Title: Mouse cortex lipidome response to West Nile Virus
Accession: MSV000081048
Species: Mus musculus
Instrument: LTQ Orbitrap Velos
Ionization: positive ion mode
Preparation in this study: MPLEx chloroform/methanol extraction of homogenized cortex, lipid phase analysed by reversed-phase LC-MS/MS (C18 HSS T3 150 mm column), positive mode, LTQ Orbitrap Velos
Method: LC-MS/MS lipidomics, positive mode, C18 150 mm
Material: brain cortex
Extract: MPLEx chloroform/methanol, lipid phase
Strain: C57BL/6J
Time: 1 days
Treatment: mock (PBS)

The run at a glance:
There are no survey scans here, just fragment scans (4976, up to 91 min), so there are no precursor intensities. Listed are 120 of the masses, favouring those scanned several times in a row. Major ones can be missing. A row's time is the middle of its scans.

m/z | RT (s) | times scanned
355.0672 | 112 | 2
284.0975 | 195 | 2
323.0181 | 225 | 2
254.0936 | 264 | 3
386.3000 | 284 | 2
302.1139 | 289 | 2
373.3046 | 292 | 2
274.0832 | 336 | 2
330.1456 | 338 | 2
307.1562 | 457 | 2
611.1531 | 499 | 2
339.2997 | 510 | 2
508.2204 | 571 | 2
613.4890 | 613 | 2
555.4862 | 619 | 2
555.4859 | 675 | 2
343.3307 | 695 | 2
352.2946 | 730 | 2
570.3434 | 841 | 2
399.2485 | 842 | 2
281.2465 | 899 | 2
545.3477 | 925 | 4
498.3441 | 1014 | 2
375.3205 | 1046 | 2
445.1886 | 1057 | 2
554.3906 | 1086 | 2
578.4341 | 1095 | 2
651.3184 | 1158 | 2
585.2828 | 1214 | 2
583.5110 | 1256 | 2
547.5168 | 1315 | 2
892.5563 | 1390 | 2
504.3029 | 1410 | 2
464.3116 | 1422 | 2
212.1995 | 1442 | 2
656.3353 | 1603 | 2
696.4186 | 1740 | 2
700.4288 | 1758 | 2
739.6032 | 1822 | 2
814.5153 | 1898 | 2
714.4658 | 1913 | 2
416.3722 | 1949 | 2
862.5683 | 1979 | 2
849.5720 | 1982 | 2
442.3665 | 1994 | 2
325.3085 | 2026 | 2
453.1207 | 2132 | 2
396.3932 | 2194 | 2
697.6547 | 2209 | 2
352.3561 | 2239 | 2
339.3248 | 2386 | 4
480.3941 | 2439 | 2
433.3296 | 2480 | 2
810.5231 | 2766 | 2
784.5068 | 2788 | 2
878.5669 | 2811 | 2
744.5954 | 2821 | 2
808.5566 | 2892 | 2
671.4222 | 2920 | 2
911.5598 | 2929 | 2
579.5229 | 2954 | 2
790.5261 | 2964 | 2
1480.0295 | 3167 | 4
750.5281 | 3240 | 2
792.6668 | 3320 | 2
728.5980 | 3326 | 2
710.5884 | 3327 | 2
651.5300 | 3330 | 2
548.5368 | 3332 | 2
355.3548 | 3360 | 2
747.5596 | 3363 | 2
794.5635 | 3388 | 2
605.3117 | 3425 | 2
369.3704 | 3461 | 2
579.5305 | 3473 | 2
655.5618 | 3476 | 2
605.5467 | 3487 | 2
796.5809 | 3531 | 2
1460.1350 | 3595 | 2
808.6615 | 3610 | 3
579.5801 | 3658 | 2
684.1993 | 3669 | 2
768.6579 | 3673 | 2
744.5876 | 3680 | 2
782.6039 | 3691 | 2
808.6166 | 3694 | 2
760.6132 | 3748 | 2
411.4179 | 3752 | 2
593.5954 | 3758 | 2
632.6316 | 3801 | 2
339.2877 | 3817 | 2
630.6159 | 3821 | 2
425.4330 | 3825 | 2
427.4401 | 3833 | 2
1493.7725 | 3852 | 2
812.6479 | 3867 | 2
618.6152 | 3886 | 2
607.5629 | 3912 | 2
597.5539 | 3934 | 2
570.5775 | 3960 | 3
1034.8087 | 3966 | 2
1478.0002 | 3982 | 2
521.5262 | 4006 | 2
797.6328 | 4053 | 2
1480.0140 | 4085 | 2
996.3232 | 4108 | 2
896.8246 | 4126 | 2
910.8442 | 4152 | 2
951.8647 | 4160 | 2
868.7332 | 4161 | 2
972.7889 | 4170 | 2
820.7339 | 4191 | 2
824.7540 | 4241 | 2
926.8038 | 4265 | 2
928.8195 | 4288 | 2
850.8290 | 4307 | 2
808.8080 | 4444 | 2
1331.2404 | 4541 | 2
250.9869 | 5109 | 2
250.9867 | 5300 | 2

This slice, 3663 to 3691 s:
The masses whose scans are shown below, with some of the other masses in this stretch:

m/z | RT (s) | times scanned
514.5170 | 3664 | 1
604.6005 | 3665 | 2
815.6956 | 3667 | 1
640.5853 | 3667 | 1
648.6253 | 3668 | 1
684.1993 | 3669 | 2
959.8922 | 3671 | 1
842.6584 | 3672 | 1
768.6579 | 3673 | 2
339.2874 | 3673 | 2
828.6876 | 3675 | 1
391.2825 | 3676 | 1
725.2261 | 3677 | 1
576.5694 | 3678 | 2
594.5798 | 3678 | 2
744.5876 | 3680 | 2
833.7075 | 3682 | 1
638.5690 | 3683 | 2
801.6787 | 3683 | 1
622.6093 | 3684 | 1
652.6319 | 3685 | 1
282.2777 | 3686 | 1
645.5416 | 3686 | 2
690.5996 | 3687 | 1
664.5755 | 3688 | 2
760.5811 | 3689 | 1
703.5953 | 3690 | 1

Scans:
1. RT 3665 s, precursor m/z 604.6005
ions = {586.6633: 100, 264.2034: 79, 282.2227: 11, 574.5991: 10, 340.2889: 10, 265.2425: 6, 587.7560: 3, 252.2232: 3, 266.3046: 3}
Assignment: Ion formula C40H78NO2+; adduct and structure open. This scan alone may not settle the call. Some main peaks are unassigned, so the spectrum may be mixed.

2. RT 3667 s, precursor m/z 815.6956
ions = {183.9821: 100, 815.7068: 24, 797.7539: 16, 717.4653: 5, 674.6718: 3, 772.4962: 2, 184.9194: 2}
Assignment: Ion formula probably C47H96N2O6P+. Some main peaks are unassigned, so the spectrum may be mixed.

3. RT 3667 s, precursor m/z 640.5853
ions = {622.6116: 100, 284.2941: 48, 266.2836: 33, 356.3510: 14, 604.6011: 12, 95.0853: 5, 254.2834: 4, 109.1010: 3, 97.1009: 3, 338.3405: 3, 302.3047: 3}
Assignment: Ion formula C39H78NO5+; adduct and structure open. Some main peaks are unassigned, so the spectrum may be mixed.

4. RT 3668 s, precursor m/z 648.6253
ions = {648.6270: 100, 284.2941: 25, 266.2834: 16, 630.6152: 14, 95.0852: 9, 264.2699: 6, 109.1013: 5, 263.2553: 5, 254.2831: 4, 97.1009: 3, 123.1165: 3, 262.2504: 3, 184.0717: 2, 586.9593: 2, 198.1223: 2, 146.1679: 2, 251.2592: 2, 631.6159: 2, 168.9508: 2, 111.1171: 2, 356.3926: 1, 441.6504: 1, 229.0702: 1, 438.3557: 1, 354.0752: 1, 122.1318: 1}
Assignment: Likely formula C42H81NO3 ([M+H]+, ion C42H82NO3+). Class: Sphingolipids.
Peaks: 95.0852 C7H11+; 97.1009 C7H13+; 109.1013 C8H13+; 111.1171 C8H15+; 123.1165 C9H15+; 254.2831 C17H36N+; 266.2834 C18H36N+; 284.2941 C18H38NO+; 630.6152 C42H80NO2+; 648.6270 precursor

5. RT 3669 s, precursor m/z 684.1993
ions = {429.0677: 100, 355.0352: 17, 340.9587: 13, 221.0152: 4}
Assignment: Reads as siloxane background ion. This scan alone may not settle the call.

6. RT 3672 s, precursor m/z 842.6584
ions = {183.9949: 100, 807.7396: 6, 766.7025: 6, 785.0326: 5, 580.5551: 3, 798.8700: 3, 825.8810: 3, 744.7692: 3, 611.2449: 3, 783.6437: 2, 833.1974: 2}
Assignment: Likely formula C48H92NO8P ([M+H]+, ion C48H93NO8P+). This scan alone may not settle the call.

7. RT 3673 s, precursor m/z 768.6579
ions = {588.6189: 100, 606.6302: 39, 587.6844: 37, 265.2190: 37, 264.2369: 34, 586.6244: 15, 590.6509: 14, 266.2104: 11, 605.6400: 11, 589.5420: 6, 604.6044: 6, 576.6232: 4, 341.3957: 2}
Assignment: Tentatively the lipid HexCer 40:1;O2 (C46H89NO8, [M+H-H2O]+). What was isolated is the M+2 isotope of that ion.

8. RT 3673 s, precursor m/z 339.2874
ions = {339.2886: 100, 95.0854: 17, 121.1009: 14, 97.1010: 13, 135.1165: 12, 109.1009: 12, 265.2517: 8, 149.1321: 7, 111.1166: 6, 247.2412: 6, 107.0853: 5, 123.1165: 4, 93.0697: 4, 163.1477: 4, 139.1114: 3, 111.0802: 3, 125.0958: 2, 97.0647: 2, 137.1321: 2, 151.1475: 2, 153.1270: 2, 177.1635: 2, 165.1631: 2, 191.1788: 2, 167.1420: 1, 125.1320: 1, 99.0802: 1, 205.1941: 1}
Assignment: Likely formula C21H40O4 ([M+H-H2O]+, ion C21H39O3+).
Peaks: 93.0697 C7H9+; 95.0854 C7H11+; 97.0647 C6H9O+; 97.1010 C7H13+; 99.0802 C6H11O+; 107.0853 C8H11+; 109.1009 C8H13+; 111.0802 C7H11O+; 111.1166 C8H15+; 121.1009 C9H13+; 123.1165 C9H15+; 125.0958 C8H13O+; 125.1320 C9H17+; 135.1165 C10H15+; 137.1321 C10H17+; 139.1114 C9H15O+; 149.1321 C11H17+; 151.1475 C11H19+; 153.1270 C10H17O+; 163.1477 C12H19+; 165.1631 C12H21+; 167.1420 C11H19O+; 177.1635 C13H21+; 191.1788 C14H23+; 247.2412 C18H31+; 265.2517 C18H33O+; 339.2886 precursor

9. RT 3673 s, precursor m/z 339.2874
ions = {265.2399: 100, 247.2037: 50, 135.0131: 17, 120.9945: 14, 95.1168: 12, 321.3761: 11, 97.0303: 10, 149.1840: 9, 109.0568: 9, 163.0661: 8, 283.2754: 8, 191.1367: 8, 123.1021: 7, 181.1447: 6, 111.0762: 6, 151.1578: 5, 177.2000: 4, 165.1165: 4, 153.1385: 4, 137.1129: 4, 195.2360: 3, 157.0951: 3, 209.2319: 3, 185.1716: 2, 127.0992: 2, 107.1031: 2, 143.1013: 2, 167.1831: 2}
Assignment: Ion formula C21H39O3+; adduct and structure open. This scan alone may not settle the call. Some main peaks are unassigned, so the spectrum may be mixed.

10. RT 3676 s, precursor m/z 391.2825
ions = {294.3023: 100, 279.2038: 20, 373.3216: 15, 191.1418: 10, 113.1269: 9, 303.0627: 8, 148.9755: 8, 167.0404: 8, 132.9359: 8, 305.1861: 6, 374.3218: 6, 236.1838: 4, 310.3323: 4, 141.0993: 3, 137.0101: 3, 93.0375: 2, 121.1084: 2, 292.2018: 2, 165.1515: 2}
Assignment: Ion formula probably C24H39O4+. This scan alone may not settle the call. Some main peaks are unassigned, so the spectrum may be mixed.

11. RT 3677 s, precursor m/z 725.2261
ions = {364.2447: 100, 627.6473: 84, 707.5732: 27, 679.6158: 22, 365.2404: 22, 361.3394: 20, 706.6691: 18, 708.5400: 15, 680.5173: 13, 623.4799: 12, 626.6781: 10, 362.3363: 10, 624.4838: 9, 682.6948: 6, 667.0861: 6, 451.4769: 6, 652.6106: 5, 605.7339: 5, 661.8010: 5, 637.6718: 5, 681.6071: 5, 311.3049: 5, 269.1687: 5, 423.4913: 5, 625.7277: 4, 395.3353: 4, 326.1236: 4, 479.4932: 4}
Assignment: Ion formula probably C33H41O18+. Some main peaks are unassigned, so the spectrum may be mixed.

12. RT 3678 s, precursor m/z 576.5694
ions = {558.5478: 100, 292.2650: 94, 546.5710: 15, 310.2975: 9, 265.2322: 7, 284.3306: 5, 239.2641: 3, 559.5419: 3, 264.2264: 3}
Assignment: Ion formula probably C38H74NO2+. Another ion of the same compound would help confirm this.

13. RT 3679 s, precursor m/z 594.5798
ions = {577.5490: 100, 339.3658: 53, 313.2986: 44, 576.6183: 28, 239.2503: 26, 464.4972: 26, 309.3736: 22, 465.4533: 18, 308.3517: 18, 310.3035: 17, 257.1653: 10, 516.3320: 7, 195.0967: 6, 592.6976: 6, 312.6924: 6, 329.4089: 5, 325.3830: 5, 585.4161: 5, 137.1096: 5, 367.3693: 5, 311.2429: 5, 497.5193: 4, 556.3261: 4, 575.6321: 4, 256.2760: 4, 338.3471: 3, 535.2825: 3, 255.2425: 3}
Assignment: Ion formula probably C38H76NO3+.

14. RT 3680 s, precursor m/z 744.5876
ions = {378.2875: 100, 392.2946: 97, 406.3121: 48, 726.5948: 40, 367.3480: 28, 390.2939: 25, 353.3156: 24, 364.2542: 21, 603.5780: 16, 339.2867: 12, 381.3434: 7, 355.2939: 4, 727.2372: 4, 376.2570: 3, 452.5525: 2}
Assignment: Ion formula probably C42H83NO7P+.
Peaks: 392.2946 C27H38NO+

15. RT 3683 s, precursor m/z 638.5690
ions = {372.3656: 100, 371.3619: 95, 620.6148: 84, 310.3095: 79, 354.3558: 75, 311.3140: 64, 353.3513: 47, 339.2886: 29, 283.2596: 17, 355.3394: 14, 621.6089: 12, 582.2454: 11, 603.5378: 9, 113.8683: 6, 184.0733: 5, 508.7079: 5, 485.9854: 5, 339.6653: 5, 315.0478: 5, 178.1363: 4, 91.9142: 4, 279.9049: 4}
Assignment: Ion formula probably C39H76NO5+.

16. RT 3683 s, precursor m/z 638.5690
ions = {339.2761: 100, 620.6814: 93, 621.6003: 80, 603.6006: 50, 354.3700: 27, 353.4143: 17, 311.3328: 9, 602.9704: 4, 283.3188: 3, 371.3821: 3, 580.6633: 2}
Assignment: Ion formula probably C39H76NO5+. This scan alone may not settle the call. Some main peaks are unassigned, so the spectrum may be mixed.

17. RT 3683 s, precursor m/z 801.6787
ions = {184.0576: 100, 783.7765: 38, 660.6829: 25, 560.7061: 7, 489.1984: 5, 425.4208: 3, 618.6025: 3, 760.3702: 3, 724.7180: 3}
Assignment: Ion formula probably C46H94N2O6P+. This scan alone may not settle the call. Some main peaks are unassigned, so the spectrum may be mixed.

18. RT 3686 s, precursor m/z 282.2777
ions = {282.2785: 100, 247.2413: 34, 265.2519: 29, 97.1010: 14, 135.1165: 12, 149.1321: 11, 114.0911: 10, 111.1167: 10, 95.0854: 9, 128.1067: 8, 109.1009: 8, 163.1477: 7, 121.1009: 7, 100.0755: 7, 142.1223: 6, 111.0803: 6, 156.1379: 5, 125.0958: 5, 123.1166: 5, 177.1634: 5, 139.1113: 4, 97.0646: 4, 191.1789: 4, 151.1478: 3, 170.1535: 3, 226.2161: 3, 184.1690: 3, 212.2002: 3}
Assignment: Tentatively the lipid FA 18:1 amide (C18H35NO, [M+H]+).
Peaks: 95.0854 C7H11+; 97.0646 C6H9O+; 97.1010 C7H13+; 100.0755 C5H10NO+; 109.1009 C8H13+; 111.0803 C7H11O+; 111.1167 C8H15+; 114.0911 C6H12NO+; 121.1009 C9H13+; 123.1166 C9H15+; 125.0958 C8H13O+; 128.1067 C7H14NO+; 135.1165 C10H15+; 139.1113 C9H15O+; 142.1223 C8H16NO+; 149.1321 C11H17+; 151.1478 C11H19+; 156.1379 C9H18NO+; 170.1535 C10H20NO+; 184.1690 C11H22NO+; 212.2002 C13H26NO+; 226.2161 C14H28NO+; 247.2413 C18H31+; 265.2519 C18H33O+; 282.2785 precursor

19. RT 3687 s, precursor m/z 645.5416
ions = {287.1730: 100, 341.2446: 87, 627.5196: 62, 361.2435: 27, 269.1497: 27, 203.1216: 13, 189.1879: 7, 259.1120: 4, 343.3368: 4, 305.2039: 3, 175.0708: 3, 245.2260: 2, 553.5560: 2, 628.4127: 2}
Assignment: Ion formula probably C41H73O5+. This scan alone may not settle the call. Some main peaks are unassigned, so the spectrum may be mixed.

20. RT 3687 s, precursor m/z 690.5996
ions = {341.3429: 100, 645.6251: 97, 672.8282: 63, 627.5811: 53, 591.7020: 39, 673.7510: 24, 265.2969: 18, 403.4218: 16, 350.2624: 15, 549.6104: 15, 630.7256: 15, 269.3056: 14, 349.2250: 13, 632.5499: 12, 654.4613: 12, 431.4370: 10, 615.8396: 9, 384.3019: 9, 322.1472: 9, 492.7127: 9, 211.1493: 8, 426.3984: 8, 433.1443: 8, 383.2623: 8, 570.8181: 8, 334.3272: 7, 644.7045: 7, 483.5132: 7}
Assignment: Ion formula probably C43H80NO5+.

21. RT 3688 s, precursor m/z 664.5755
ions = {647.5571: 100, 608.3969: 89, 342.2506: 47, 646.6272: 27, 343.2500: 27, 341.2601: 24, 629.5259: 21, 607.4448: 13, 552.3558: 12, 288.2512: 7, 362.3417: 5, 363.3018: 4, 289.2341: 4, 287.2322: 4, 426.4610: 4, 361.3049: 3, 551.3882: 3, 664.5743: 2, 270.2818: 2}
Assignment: Ion formula probably C41H76NO5+. What was isolated is the M+2 isotope of that ion.

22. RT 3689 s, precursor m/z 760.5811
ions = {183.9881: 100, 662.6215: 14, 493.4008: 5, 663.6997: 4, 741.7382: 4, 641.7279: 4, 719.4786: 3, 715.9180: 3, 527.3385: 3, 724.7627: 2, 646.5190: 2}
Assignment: Ion formula probably C42H83NO8P+.

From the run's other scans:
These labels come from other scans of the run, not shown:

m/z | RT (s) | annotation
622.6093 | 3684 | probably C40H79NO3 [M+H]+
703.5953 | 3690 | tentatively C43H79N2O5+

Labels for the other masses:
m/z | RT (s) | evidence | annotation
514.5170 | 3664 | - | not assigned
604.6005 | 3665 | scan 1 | probably C40H78NO2+ (the spectrum may be mixed)
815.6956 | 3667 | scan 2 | tentatively C47H96N2O6P+ (the spectrum may be mixed)
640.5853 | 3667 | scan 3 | probably C39H78NO5+ (the spectrum may be mixed)
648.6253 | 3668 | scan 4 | probably C42H81NO3 [M+H]+
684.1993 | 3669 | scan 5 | probably a siloxane background ion
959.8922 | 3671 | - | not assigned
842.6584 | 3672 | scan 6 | probably C48H92NO8P [M+H]+
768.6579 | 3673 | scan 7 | perhaps an isotope peak of C46H88NO7+
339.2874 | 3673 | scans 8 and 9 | probably C21H40O4 [M+H-H2O]+
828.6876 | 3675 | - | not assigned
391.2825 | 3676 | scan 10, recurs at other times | tentatively C24H39O4+ (the spectrum may be mixed) (perhaps background, or a peak's tail)
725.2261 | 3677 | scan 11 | tentatively C33H41O18+ (the spectrum may be mixed)
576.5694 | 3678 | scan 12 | tentatively C38H74NO2+
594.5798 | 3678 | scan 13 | tentatively C38H76NO3+
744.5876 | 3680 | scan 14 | tentatively C42H83NO7P+
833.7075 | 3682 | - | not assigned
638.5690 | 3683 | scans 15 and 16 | tentatively C39H76NO5+
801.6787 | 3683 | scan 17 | tentatively C46H94N2O6P+ (the spectrum may be mixed)
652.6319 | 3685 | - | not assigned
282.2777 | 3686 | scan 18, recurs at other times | tentatively FA 18:1 amide, C18H35NO [M+H]+, usually a lab contaminant (perhaps background, or a peak's tail)
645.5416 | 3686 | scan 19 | tentatively C41H73O5+ (the spectrum may be mixed)
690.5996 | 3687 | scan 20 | tentatively C43H80NO5+
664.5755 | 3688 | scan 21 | perhaps an isotope peak of C41H76NO5+
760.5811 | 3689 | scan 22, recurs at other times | tentatively C42H83NO8P+ (perhaps background, or a peak's tail)